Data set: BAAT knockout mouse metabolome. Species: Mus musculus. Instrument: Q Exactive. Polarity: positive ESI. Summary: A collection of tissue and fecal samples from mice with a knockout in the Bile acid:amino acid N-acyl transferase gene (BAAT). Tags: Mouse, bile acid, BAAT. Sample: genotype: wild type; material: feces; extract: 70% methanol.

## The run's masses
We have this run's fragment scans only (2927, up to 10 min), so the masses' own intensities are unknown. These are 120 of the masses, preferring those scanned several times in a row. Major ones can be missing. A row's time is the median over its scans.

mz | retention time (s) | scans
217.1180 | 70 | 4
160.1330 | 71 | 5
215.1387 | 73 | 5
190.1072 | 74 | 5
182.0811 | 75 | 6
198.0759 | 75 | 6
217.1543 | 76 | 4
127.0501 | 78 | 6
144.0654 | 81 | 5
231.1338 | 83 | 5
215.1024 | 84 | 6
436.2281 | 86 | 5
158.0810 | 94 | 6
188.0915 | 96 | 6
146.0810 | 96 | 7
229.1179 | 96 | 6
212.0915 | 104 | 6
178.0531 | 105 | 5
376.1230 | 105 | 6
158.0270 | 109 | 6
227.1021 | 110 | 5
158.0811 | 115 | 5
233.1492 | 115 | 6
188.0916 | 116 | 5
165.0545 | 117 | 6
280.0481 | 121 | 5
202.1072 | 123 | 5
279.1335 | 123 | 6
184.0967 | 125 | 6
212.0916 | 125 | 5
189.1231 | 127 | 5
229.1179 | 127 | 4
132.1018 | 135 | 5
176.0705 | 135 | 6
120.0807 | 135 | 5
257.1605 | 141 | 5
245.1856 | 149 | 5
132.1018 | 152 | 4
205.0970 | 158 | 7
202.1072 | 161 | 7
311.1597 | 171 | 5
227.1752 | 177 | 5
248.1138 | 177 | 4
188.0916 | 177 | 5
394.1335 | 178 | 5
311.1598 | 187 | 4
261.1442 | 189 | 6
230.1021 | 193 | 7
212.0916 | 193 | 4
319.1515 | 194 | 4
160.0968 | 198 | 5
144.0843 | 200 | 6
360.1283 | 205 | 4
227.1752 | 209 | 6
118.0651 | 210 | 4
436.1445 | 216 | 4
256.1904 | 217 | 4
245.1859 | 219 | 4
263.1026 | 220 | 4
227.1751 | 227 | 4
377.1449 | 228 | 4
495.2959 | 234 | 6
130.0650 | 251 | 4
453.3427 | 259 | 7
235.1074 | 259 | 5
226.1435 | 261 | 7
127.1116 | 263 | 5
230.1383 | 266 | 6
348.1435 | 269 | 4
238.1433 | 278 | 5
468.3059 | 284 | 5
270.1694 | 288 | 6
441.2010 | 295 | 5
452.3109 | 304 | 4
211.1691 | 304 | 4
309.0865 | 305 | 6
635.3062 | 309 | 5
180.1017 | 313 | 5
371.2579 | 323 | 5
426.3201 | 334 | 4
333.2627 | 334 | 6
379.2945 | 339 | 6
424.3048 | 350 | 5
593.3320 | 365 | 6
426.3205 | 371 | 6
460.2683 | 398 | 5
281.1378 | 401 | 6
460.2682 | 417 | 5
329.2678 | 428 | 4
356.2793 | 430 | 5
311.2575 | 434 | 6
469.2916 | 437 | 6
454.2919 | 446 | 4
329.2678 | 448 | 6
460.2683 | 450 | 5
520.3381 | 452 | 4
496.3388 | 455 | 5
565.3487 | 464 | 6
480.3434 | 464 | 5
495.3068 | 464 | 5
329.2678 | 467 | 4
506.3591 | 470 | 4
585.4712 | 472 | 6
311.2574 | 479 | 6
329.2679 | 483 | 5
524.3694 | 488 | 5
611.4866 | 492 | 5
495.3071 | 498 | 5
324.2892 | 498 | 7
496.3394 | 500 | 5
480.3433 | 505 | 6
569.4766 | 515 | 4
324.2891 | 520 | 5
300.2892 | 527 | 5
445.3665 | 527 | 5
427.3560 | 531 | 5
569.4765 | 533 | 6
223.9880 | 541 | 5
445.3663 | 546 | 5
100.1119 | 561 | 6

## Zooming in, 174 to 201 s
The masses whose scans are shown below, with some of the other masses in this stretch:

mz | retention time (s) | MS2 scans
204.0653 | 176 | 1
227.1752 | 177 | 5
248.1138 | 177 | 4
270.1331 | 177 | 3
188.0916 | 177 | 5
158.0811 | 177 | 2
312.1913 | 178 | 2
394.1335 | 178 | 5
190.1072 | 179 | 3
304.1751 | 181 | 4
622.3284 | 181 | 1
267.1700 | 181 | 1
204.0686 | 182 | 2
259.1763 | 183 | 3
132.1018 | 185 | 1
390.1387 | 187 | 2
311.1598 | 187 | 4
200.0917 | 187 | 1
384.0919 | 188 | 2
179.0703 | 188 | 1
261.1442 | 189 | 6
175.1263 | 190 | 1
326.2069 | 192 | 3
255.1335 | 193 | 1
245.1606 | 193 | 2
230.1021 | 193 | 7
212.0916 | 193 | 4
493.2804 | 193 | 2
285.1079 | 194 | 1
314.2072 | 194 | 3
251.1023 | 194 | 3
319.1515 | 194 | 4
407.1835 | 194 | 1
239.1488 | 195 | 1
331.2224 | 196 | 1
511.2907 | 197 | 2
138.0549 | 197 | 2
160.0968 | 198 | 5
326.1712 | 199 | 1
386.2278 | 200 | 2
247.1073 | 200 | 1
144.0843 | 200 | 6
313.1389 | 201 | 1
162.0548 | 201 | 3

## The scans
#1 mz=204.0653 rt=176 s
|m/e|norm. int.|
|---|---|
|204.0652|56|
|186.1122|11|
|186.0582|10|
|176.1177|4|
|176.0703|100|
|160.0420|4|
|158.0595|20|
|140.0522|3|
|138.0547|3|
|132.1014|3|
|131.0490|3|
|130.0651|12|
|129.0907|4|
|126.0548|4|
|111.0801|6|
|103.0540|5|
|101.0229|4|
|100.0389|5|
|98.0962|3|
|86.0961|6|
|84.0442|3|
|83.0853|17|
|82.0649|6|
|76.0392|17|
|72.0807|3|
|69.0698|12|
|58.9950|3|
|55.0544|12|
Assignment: Likely formula C11H9NO3 ([M+H]+, ion C11H10NO3+).
Assigned peaks: 204.0652: C11H10NO3+ (precursor) | 176.0703: C10H10NO2+ (loss of CO) | 158.0595: C10H8NO+ (loss of CH2O2) | 130.0651: C9H8N+ (loss of C2H2O3) | 103.0540: C8H7+ (loss of C3H3NO3) | 101.0229: C4H5O3+ (loss of C7H5N) | 100.0389: C4H6NO2+ (loss of C7H4O)

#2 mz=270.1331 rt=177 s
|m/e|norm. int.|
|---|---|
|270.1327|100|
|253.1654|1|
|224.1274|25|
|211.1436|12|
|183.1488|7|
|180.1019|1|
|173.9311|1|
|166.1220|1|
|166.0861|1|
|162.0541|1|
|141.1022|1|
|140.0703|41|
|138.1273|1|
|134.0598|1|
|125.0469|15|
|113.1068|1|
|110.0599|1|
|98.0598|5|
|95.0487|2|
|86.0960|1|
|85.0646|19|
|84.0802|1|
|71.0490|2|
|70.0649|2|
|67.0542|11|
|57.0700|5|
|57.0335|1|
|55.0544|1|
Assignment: Likely formula C13H19NO5 ([M+H]+, ion C13H20NO5+).
Assigned peaks: 270.1327: C13H20NO5+ (precursor) | 224.1274: C12H18NO3+ (loss of CH2O2) | 140.0703: C7H10NO2+ (loss of C6H10O3) | 125.0469: C6H7NO2+• | 98.0598: C5H8NO+ (loss of C8H12O4) | 85.0646: C5H9O+ (loss of C8H11NO4) | 70.0649: C4H8N+ | 67.0542: C5H7+ | 57.0700: C4H9+

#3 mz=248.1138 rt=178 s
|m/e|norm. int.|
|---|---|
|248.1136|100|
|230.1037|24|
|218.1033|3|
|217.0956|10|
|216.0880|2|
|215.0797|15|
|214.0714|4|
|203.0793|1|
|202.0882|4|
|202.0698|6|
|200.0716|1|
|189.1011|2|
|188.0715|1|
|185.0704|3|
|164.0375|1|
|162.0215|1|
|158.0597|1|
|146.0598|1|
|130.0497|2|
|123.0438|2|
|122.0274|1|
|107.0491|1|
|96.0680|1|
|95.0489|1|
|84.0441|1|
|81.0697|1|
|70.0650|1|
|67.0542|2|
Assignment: Likely formula C11H13N5O2 ([M+H]+, ion C11H14N5O2+).
Assigned peaks: 248.1136: C11H14N5O2+ (precursor) | 230.1037: C11H12N5O+ (loss of H2O) | 218.1033: C10H12N5O+ (loss of CH2O) | 217.0956: C10H11N5O+• | 216.0880: C10H10N5O+ (loss of CH4O) | 215.0797: C10H9N5O+• | 214.0714: C10H8N5O+ | 123.0438: C7H7O2+ (loss of C4H7N5) | 95.0489: C6H7O+ (loss of C5H7N5O) | 84.0441: C4H6NO+ (loss of C7H8N4O) | 67.0542: C5H7+ (loss of C6H7N5O2)
Candidates for C11H13N5O2 [M+H]+, with the chance of each: CC(CO)c1cn2c3nc[nH]c3c(=O)n(C)c2n1 (in silico) 0.17 | not listed 0.83

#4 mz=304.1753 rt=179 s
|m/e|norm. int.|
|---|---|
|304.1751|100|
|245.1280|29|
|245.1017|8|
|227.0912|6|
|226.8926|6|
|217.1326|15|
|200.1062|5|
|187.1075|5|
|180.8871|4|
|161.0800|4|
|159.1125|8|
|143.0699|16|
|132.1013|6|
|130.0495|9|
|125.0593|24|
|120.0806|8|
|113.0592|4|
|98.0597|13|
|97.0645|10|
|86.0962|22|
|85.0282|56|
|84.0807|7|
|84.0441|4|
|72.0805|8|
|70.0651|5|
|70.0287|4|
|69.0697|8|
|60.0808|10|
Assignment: Level 3: CAR 7:1;O2 | C14H25NO6 | [M+H]+.
Assigned peaks: 304.1751: C14H26NO6+ (precursor) | 245.1017: C11H17O6+ (loss of C3H9N) | 227.0912: C11H15O5+ | 200.1062: C13H14NO+ | 161.0800: C7H13O4+ (loss of C7H13NO2) | 143.0699: C7H11O3+ (loss of C7H15NO3) | 132.1013: C6H14NO2+ (loss of C8H12O4) | 130.0495: C5H8NO3+ (loss of C9H18O3) | 125.0593: C7H9O2+ (loss of C7H17NO4) | 120.0806: C8H10N+ | 113.0592: C6H9O2+ (loss of C8H17NO4) | 98.0597: C5H8NO+ | 97.0645: C6H9O+ | 86.0962: C5H12N+ | 85.0282: C4H5O2+ | 84.0807: C5H10N+ | 84.0441: C4H6NO+ | 72.0805: C4H10N+ | 70.0651: C4H8N+ | 70.0287: C3H4NO+ | 69.0697: C5H9+ | 60.0808: C3H10N+

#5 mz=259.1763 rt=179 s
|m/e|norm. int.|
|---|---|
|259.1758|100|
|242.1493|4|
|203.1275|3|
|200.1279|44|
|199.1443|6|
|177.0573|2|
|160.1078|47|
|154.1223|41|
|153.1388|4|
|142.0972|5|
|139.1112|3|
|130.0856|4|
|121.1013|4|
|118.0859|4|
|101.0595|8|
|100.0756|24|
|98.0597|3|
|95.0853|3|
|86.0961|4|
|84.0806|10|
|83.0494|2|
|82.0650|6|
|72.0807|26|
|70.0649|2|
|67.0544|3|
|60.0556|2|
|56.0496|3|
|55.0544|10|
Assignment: Likely formula C11H22N4O3 ([M+H]+, ion C11H23N4O3+). Class: Carboxylic acids and derivatives.
Assigned peaks: 259.1758: C11H23N4O3+ (precursor) | 242.1493: C11H20N3O3+ (loss of NH3) | 200.1279: C10H18NO3+ (loss of CH5N3) | 199.1443: C10H19N2O2+ (loss of CH4N2O) | 160.1078: C6H14N3O2+ (loss of C5H9NO) | 154.1223: C9H16NO+ (loss of C2H7N3O2) | 153.1388: C9H17N2+ (loss of C2H6N2O3) | 142.0972: C6H12N3O+ (loss of C5H11NO2) | 139.1112: C9H15O+ (loss of C2H8N4O2) | 130.0856: C6H12NO2+ (loss of C5H11N3O) | 121.1013: C9H13+ (loss of C2H10N4O3) | 118.0859: C5H12NO2+ (loss of C6H11N3O) | 101.0595: C5H9O2+ (loss of C6H14N4O) | 100.0756: C5H10NO+ (loss of C6H13N3O2) | 98.0597: C5H8NO+ (loss of C6H15N3O2) | 95.0853: C7H11+ (loss of C4H12N4O3) | 86.0961: C5H12N+ (loss of C6H11N3O3) | 84.0806: C5H10N+ (loss of C6H13N3O3) | 83.0494: C5H7O+ (loss of C6H16N4O2) | 82.0650: C5H8N+ (loss of C6H15N3O3) | 72.0807: C4H10N+ (loss of C7H13N3O3) | 70.0649: C4H8N+ (loss of C7H15N3O3) | 67.0544: C5H7+ (loss of C6H16N4O3) | 56.0496: C3H6N+ | 55.0544: C4H7+
Candidates for C11H22N4O3 [M+H]+, with the chance of each: CC(C)C(NC(=O)CCCCNC(=N)N)C(=O)O (in silico) 0.18 | 5-[5-(diaminomethylideneamino)pentanoylamino]pentanoic acid, NC(N)=NCCCCC(=O)NCCCCC(=O)O 0.04 | not listed 0.78

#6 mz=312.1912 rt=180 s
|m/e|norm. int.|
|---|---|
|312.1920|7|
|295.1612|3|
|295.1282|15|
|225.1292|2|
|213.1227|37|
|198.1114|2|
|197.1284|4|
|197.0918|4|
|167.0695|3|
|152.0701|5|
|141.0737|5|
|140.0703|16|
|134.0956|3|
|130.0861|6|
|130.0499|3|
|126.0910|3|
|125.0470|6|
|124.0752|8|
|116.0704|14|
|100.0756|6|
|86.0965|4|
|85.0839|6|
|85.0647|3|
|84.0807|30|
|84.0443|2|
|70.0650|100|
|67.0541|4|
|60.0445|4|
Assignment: Likely formula C15H25N3O4 ([M+H]+, ion C15H26N3O4+).
Assigned peaks: 312.1920: C15H26N3O4+ (precursor) | 213.1227: C10H17N2O3+ (loss of C5H9NO) | 197.0918: C9H13N2O3+ (loss of C6H13NO) | 152.0701: C8H10NO2+ (loss of C7H16N2O2) | 140.0703: C7H10NO2+ (loss of C8H16N2O2) | 130.0861: C6H12NO2+ (loss of C9H14N2O2) | 124.0752: C7H10NO+ (loss of C8H16N2O3) | 116.0704: C5H10NO2+ (loss of C10H16N2O2) | 100.0756: C5H10NO+ | 84.0807: C5H10N+ | 70.0650: C4H8N+ | 60.0445: C2H6NO+
Candidates for C15H25N3O4 [M+H]+, with the chance of each: NCCCCC(=O)N1CCCC1C(=O)N1CCCC1C(=O)O (in silico) 0.16 | Val-pro-pro, CC(C)C(N)C(=O)N1CCCC1C(=O)N1CCCC1C(=O)O 0.08 | not listed 0.76

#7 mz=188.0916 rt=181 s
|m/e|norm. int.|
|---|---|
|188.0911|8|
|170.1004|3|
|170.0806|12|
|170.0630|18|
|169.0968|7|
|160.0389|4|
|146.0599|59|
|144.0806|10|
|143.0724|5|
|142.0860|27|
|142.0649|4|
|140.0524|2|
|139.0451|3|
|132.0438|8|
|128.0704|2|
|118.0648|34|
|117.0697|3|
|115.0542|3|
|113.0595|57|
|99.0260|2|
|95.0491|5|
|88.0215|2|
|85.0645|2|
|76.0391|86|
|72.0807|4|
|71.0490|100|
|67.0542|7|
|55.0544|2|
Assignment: Likely formula C8H13NO4 ([M+H]+, ion C8H14NO4+). Class: Carboxylic acids and derivatives.
Assigned peaks: 188.0911: C8H14NO4+ (precursor) | 170.0806: C8H12NO3+ (loss of H2O) | 142.0860: C7H12NO2+ (loss of CH2O2) | 113.0595: C6H9O2+ (loss of C2H5NO2) | 95.0491: C6H7O+ (loss of C2H7NO3) | 76.0391: C2H6NO2+ (loss of C6H8O2) | 71.0490: C4H7O+ (loss of C4H7NO3) | 67.0542: C5H7+ (loss of C3H7NO4)
Candidates for C8H13NO4 [M+H]+, with the chance of each: CCCC(=O)CC(=O)NCC(=O)O (in silico) 0.17 | not listed 0.83

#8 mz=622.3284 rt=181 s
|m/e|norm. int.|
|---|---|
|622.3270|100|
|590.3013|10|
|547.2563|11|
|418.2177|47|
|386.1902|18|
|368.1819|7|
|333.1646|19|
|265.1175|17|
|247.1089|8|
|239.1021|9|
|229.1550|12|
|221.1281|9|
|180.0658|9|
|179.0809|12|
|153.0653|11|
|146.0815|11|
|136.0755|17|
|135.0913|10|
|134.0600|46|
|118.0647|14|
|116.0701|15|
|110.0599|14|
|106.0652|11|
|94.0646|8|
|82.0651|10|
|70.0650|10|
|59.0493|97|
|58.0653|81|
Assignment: Precursor loses CH4O to 590.3013. Small ions: 153.0653 C7H9N2O2+, 146.0815 C6H12NO3+, 136.0755 C8H10NO+, 135.0913 C8H11N2+, 118.0647 C8H8N+, 116.0701 C5H10NO2+, 110.0599 C6H8NO+, 106.0652 C7H8N+, 94.0646 C6H8N+, 82.0651 C5H8N+, 70.0650 C4H8N+, 59.0493 C3H7O+, 58.0653 C3H8N+. Often a marker: 136.0755 (tyrosine immonium); isomers are possible. Ranked ion formulas (unconfirmed): C26H48N5O12+, score 0.13. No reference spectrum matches.

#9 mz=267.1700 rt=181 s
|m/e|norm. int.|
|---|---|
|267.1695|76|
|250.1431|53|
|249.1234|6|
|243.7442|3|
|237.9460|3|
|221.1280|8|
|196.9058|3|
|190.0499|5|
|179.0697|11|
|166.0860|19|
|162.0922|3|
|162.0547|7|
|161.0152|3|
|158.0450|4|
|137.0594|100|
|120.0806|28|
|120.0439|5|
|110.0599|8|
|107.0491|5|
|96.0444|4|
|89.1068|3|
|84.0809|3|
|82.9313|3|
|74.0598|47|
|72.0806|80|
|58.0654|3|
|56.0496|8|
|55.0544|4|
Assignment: Composition C14H23N2O3+; not identified further.
Assigned peaks: 267.1695: C14H23N2O3+ (precursor) | 250.1431: C14H20NO3+ (loss of NH3) | 221.1280: C12H17N2O2+ (loss of C2H6O) | 179.0697: C10H11O3+ (loss of C4H12N2) | 166.0860: C9H12NO2+ (loss of C5H11NO) | 137.0594: C8H9O2+ (loss of C6H14N2O) | 120.0806: C8H10N+ (loss of C6H13NO3) | 120.0439: C7H6NO+ (loss of C7H17NO2) | 110.0599: C6H8NO+ (loss of C8H15NO2) | 107.0491: C7H7O+ (loss of C7H16N2O2) | 96.0444: C5H6NO+ (loss of C9H17NO2) | 74.0598: C3H8NO+ (loss of C11H15NO2) | 72.0806: C4H10N+ (loss of C10H13NO3) | 56.0496: C3H6N+ | 55.0544: C4H7+

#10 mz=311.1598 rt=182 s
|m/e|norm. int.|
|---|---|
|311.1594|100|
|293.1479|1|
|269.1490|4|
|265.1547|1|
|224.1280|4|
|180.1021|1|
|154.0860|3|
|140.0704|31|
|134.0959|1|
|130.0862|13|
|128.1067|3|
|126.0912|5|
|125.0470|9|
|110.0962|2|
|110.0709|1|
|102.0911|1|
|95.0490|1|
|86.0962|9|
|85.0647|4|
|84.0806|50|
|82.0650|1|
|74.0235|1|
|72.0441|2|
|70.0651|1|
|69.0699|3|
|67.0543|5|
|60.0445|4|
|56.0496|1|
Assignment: Likely formula C15H22N2O5 ([M+H]+, ion C15H23N2O5+).
Assigned peaks: 311.1594: C15H23N2O5+ (precursor) | 269.1490: C13H21N2O4+ (loss of C2H2O) | 224.1280: C12H18NO3+ (loss of C3H5NO2) | 154.0860: C8H12NO2+ (loss of C7H11NO3) | 140.0704: C7H10NO2+ (loss of C8H13NO3) | 130.0862: C6H12NO2+ (loss of C9H11NO3) | 128.1067: C7H14NO+ (loss of C8H9NO4) | 126.0912: C7H12NO+ (loss of C8H11NO4) | 125.0470: C6H7NO2+• | 86.0962: C5H12N+ | 85.0647: C5H9O+ | 84.0806: C5H10N+ | 72.0441: C3H6NO+ | 69.0699: C5H9+ | 67.0543: C5H7+ | 60.0445: C2H6NO+
Candidates for C15H22N2O5 [M+H]+, with the chance of each: COc1cn(CCCCC(NC(C)=O)C(=O)O)c(C)cc1=O (in silico) 0.07 | CCc1c(O)c(=O)ccn1CCCCC(NC(C)=O)C(=O)O (in silico) 0.03 | not listed 0.90

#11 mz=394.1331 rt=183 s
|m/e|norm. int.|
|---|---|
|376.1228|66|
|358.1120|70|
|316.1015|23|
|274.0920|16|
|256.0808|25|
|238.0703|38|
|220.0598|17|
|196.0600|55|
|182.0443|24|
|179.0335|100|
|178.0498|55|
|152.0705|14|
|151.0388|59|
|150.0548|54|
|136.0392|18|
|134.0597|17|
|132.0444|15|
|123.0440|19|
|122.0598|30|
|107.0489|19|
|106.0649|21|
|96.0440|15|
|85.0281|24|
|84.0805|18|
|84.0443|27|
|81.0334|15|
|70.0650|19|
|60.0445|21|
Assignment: Composition C15H24NO11+; not identified further.
Assigned peaks: 376.1228: C15H22NO10+ (loss of H2O) | 358.1120: C15H20NO9+ (loss of 2 H2O) | 316.1015: C13H18NO8+ (loss of C2H6O3) | 274.0920: C11H16NO7+ (loss of C4H8O4) | 256.0808: C11H14NO6+ (loss of C4H10O5) | 196.0600: C9H10NO4+ (loss of C6H14O7) | 182.0443: C8H8NO4+ | 179.0335: C9H7O4+ | 178.0498: C9H8NO3+ | 152.0705: C8H10NO2+ | 151.0388: C8H7O3+ | 150.0548: C8H8NO2+ | 136.0392: C7H6NO2+ | 134.0597: C8H8NO+ | 132.0444: C8H6NO+ | 123.0440: C7H7O2+ | 122.0598: C7H8NO+ | 107.0489: C7H7O+ | 106.0649: C7H8N+ | 96.0440: C5H6NO+ | 85.0281: C4H5O2+ | 84.0805: C5H10N+ | 84.0443: C4H6NO+ | 81.0334: C5H5O+ | 70.0650: C4H8N+ | 60.0445: C2H6NO+

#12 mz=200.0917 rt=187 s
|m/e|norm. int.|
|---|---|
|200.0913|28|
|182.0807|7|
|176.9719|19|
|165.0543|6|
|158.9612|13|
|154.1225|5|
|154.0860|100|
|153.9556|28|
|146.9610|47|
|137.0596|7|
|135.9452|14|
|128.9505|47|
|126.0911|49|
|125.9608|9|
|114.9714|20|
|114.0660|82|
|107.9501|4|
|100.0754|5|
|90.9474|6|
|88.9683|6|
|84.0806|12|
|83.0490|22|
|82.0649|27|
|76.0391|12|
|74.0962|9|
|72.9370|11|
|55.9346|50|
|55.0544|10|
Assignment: Composition C9H14NO4+; not identified further. A better scan would help confirm this. Much of the strong signal is not assigned to this ion.

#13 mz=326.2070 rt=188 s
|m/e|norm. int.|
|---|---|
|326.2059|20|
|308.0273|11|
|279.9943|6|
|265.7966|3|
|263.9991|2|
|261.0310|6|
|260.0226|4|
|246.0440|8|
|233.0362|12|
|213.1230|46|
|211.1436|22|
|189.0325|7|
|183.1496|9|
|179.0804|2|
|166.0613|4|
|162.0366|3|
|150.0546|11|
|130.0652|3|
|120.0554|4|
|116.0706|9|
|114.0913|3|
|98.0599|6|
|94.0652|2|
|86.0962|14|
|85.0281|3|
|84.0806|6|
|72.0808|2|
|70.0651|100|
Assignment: Tentatively Ile-Pro-Pro, CCC(C)C(N)C(=O)N1CCCC1C(=O)N1CCCC1C(=O)O or a related isomer (C16H27N3O4, [M+H]+).
Assigned peaks: 326.2059: C16H28N3O4+ (precursor) | 213.1230: C10H17N2O3+ (loss of C6H11NO) | 211.1436: C11H19N2O2+ (loss of C5H9NO2) | 183.1496: C10H19N2O+ (loss of C6H9NO3) | 166.0613: C7H8N3O2+ (loss of C9H20O2) | 150.0546: C8H8NO2+ (loss of C8H20N2O2) | 116.0706: C5H10NO2+ | 98.0599: C5H8NO+ | 86.0962: C5H12N+ | 84.0806: C5H10N+ | 70.0651: C4H8N+

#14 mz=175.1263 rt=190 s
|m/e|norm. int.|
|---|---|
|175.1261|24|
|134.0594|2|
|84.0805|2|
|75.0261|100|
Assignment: Likely formula C8H18N2S ([M+H]+, ion C8H19N2S+). A better scan would help confirm this.
Assigned peaks: 175.1261: C8H19N2S+ (precursor) | 75.0261: C3H7S+ (loss of C5H12N2)

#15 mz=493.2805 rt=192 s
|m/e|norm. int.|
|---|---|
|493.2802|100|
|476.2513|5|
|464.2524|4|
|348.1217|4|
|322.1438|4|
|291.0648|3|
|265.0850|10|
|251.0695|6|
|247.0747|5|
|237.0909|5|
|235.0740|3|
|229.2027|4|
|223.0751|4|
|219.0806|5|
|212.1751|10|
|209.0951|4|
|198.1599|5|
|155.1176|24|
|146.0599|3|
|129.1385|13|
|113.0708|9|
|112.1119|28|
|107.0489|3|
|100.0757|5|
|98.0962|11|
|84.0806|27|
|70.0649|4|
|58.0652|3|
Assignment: Tentatively O=C1CC2NCCCNCCCCN(CCCN1)C(=O)C1c3c(cccc32)OC1c1ccc(O)cc1 or a related isomer (C28H36N4O4, [M+H]+).
Assigned peaks: 493.2802: C28H37N4O4+ (precursor) | 464.2524: C27H34N3O4+ (loss of CH3N) | 348.1217: C21H18NO4+ (loss of C7H19N3) | 322.1438: C20H20NO3+ (loss of C8H17N3O) | 291.0648: C18H11O4+ | 265.0850: C17H13O3+ | 251.0695: C16H11O3+ | 247.0747: C17H11O2+ | 237.0909: C16H13O2+ | 229.2027: C11H25N4O+ | 223.0751: C15H11O2+ | 219.0806: C16H11O+ | 212.1751: C11H22N3O+ | 209.0951: C15H13O+ | 198.1599: C10H20N3O+ | 155.1176: C8H15N2O+ | 146.0599: C9H8NO+ | 129.1385: C7H17N2+ | 113.0708: C5H9N2O+ | 112.1119: C7H14N+ | 107.0489: C7H7O+ | 100.0757: C5H10NO+ | 98.0962: C6H12N+ | 84.0806: C5H10N+ | 70.0649: C4H8N+ | 58.0652: C3H8N+

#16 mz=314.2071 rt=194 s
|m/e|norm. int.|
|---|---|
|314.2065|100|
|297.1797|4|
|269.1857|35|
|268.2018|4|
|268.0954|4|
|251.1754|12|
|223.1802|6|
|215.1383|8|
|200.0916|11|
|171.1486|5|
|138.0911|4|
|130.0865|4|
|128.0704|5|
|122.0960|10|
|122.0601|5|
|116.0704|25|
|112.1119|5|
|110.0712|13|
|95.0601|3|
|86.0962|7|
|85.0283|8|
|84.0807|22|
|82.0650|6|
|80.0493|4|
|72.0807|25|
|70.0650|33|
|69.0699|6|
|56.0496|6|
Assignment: Composition C15H28N3O4+; not identified further. Class: Carboxylic acids and derivatives. A better scan would help confirm this.
Assigned peaks: 314.2065: C15H28N3O4+ (precursor) | 297.1797: C15H25N2O4+ (loss of NH3) | 269.1857: C14H25N2O3+ (loss of CH3NO) | 268.2018: C14H26N3O2+ (loss of CH2O2) | 251.1754: C14H23N2O2+ (loss of CH5NO2) | 223.1802: C13H23N2O+ (loss of C2H5NO3) | 215.1383: C10H19N2O3+ (loss of C5H9NO) | 200.0916: C9H14NO4+ (loss of C6H14N2) | 171.1486: C9H19N2O+ (loss of C6H9NO3) | 138.0911: C8H12NO+ (loss of C7H16N2O3) | 130.0865: C6H12NO2+ (loss of C9H16N2O2) | 128.0704: C6H10NO2+ (loss of C9H18N2O2) | 122.0960: C8H12N+ (loss of C7H16N2O4) | 122.0601: C7H8NO+ (loss of C8H20N2O3) | 116.0704: C5H10NO2+ (loss of C10H18N2O2) | 112.1119: C7H14N+ | 110.0712: C5H8N3+ | 95.0601: C5H7N2+ | 86.0962: C5H12N+ | 85.0283: C4H5O2+ | 84.0807: C5H10N+ | 82.0650: C5H8N+ | 80.0493: C5H6N+ | 72.0807: C4H10N+ | 70.0650: C4H8N+ | 69.0699: C5H9+ | 56.0496: C3H6N+

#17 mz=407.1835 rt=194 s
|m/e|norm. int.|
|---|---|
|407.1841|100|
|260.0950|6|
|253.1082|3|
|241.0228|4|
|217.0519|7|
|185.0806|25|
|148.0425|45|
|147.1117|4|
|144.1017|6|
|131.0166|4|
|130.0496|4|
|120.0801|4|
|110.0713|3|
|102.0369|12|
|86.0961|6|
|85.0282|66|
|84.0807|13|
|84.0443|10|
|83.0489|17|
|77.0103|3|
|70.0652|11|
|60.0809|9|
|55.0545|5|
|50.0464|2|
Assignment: Small ions: 144.1017 C7H14NO2+, 130.0496 C5H8NO3+, 120.0801 C8H10N+, 110.0713 C5H8N3+, 86.0961 C5H12N+, 85.0282 C4H5O2+, 84.0807 C5H10N+, 84.0443 C4H6NO+, 83.0489 C5H7O+, 70.0652 C4H8N+, 60.0809 C3H10N+, 55.0545 C4H7+. Often a marker: 85.0282 (the acylcarnitine marker), 84.0807 (lysine or pipecolate immonium), 70.0652 (proline immonium); isomers are possible. Ranked ion formulas (unconfirmed): C17H31N2O7S+, score 0.25. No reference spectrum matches.

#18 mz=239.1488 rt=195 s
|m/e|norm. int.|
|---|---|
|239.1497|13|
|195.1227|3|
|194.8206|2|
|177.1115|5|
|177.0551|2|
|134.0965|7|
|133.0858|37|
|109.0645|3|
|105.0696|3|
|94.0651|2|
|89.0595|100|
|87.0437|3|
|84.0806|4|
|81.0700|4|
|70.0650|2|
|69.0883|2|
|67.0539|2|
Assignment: [M+H]+ of C10H22O6, probably pentaethylene glycol, OCCOCCOCCOCCOCCO. Class: Organooxygen compounds.
Assigned peaks: 239.1497: C10H23O6+ (precursor) | 177.1115: C8H17O4+ (loss of C2H6O2) | 133.0858: C6H13O3+ (loss of C4H10O3) | 89.0595: C4H9O2+ (loss of C6H14O4)
Candidates for C10H22O6 [M+H]+, with the chance of each: pentaethylene glycol, OCCOCCOCCOCCOCCO 0.88 | not listed 0.12

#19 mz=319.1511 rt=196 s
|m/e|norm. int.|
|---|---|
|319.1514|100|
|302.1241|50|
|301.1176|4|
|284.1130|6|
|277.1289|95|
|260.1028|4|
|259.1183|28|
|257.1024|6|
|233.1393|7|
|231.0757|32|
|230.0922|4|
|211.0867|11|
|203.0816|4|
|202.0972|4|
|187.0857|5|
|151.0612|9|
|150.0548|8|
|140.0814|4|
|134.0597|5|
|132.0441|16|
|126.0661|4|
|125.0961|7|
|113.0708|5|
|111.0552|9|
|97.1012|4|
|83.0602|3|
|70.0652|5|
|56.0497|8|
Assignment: Best ion formula, uncertain: C14H19N6O3+. A better scan would help confirm this.
Assigned peaks: 319.1514: C14H19N6O3+ (precursor) | 302.1241: C14H16N5O3+ (loss of NH3) | 284.1130: C14H14N5O2+ (loss of H2O + NH3) | 277.1289: C13H17N4O3+ (loss of CH2N2) | 260.1028: C13H14N3O3+ (loss of CH5N3) | 259.1183: C13H15N4O2+ (loss of CH4N2O) | 257.1024: C13H13N4O2+ (loss of CH6N2O) | 233.1393: C12H17N4O+ (loss of C2H2N2O2) | 231.0757: C12H11N2O3+ (loss of C2H8N4) | 203.0816: C11H11N2O2+ (loss of C3H8N4O) | 202.0972: C11H12N3O+ (loss of C3H7N3O2) | 187.0857: C11H11N2O+ (loss of C3H8N4O2) | 151.0612: C6H7N4O+ (loss of C8H12N2O2) | 150.0548: C8H8NO2+ (loss of C6H11N5O) | 140.0814: C6H10N3O+ (loss of C8H9N3O2) | 134.0597: C8H8NO+ (loss of C6H11N5O2) | 132.0441: C8H6NO+ (loss of C6H13N5O2) | 125.0961: C8H13O+ (loss of C6H6N6O2) | 113.0708: C5H9N2O+ | 111.0552: C5H7N2O+ | 70.0652: C4H8N+ | 56.0497: C3H6N+

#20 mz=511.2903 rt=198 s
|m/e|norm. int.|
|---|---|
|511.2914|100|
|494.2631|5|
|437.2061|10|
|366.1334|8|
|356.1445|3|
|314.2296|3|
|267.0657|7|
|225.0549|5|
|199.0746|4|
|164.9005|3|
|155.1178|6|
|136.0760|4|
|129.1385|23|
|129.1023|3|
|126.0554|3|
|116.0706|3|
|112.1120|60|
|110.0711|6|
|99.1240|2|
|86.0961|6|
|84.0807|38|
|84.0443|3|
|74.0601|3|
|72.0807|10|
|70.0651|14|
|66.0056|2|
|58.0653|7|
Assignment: Best ion formula, uncertain: C28H39N4O5+. Another ion of the same compound would help confirm this.
Assigned peaks: 511.2914: C28H39N4O5+ (precursor) | 494.2631: C28H36N3O5+ (loss of NH3) | 437.2061: C25H29N2O5+ (loss of C3H10N2) | 366.1334: C21H20NO5+ (loss of C7H19N3) | 225.0549: C14H9O3+ | 199.0746: C13H11O2+ | 155.1178: C8H15N2O+ | 136.0760: C8H10NO+ | 129.1385: C7H17N2+ | 129.1023: C6H13N2O+ | 126.0554: C6H8NO2+ | 116.0706: C5H10NO2+ | 112.1120: C7H14N+ | 110.0711: C5H8N3+ | 86.0961: C5H12N+ | 84.0807: C5H10N+ | 84.0443: C4H6NO+ | 74.0601: C3H8NO+ | 72.0807: C4H10N+ | 70.0651: C4H8N+ | 58.0653: C3H8N+

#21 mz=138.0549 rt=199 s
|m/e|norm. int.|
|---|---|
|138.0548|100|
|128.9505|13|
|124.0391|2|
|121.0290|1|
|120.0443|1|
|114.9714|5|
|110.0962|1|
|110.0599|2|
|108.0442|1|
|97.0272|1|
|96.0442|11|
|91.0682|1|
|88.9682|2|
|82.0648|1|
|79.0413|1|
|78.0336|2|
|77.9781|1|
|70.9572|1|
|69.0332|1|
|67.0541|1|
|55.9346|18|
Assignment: Composition C7H8NO2+; not identified further.

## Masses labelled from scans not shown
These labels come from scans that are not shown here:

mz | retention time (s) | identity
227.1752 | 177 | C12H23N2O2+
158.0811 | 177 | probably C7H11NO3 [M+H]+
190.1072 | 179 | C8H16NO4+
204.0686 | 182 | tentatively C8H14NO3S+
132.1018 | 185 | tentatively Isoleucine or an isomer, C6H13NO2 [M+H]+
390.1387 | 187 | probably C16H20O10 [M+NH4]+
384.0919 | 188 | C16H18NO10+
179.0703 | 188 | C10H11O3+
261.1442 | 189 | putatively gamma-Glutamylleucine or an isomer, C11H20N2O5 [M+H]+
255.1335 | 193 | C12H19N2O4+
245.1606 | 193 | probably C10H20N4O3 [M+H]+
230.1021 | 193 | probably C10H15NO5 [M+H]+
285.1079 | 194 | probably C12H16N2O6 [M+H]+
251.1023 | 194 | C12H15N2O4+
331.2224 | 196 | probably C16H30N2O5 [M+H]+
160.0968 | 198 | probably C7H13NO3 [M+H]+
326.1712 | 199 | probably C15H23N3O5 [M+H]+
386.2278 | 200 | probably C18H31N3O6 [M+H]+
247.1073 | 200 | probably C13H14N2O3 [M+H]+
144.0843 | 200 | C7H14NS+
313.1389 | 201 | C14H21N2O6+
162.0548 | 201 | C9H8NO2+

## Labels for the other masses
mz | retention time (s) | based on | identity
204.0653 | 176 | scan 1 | probably C11H9NO3 [M+H]+
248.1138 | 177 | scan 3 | probably C11H13N5O2 [M+H]+
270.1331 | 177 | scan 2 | probably C13H19NO5 [M+H]+
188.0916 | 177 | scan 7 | probably C8H13NO4 [M+H]+
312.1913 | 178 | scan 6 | probably C15H25N3O4 [M+H]+
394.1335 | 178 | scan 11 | C15H24NO11+
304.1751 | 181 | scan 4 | CAR 7:1;O2, C14H25NO6 [M+H]+
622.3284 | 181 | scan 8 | unknown
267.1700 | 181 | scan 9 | C14H23N2O3+
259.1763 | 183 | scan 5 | probably C11H22N4O3 [M+H]+
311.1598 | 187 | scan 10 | probably C15H22N2O5 [M+H]+
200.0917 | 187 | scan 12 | probably C9H14NO4+ (the spectrum may be mixed)
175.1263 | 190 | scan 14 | probably C8H18N2S [M+H]+
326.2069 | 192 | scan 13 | tentatively Ile-Pro-Pro or an isomer, C16H27N3O4 [M+H]+
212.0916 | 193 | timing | probably [M+H-H2O]+ of the molecule that gives 230.1021 (C10H15NO5)
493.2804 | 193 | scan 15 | tentatively O=C1CC2NCCCNCCCCN(CCCN1)C(=O)C1c3c(cccc32)OC1c1ccc(O)cc1 or an isomer, C28H36N4O4 [M+H]+
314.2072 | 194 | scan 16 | probably C15H28N3O4+
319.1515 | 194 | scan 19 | tentatively C14H19N6O3+
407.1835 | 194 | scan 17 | unknown
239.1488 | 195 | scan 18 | likely pentaethylene glycol, C10H22O6 [M+H]+, usually a lab contaminant
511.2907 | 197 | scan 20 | tentatively C28H39N4O5+
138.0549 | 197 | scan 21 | probably C7H8NO2+

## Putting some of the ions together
- At 193 s, 2 masses probably come from one molecule, C10H15NO5: 230.1021 [M+H]+ and 212.0916 [M+H-H2O]+.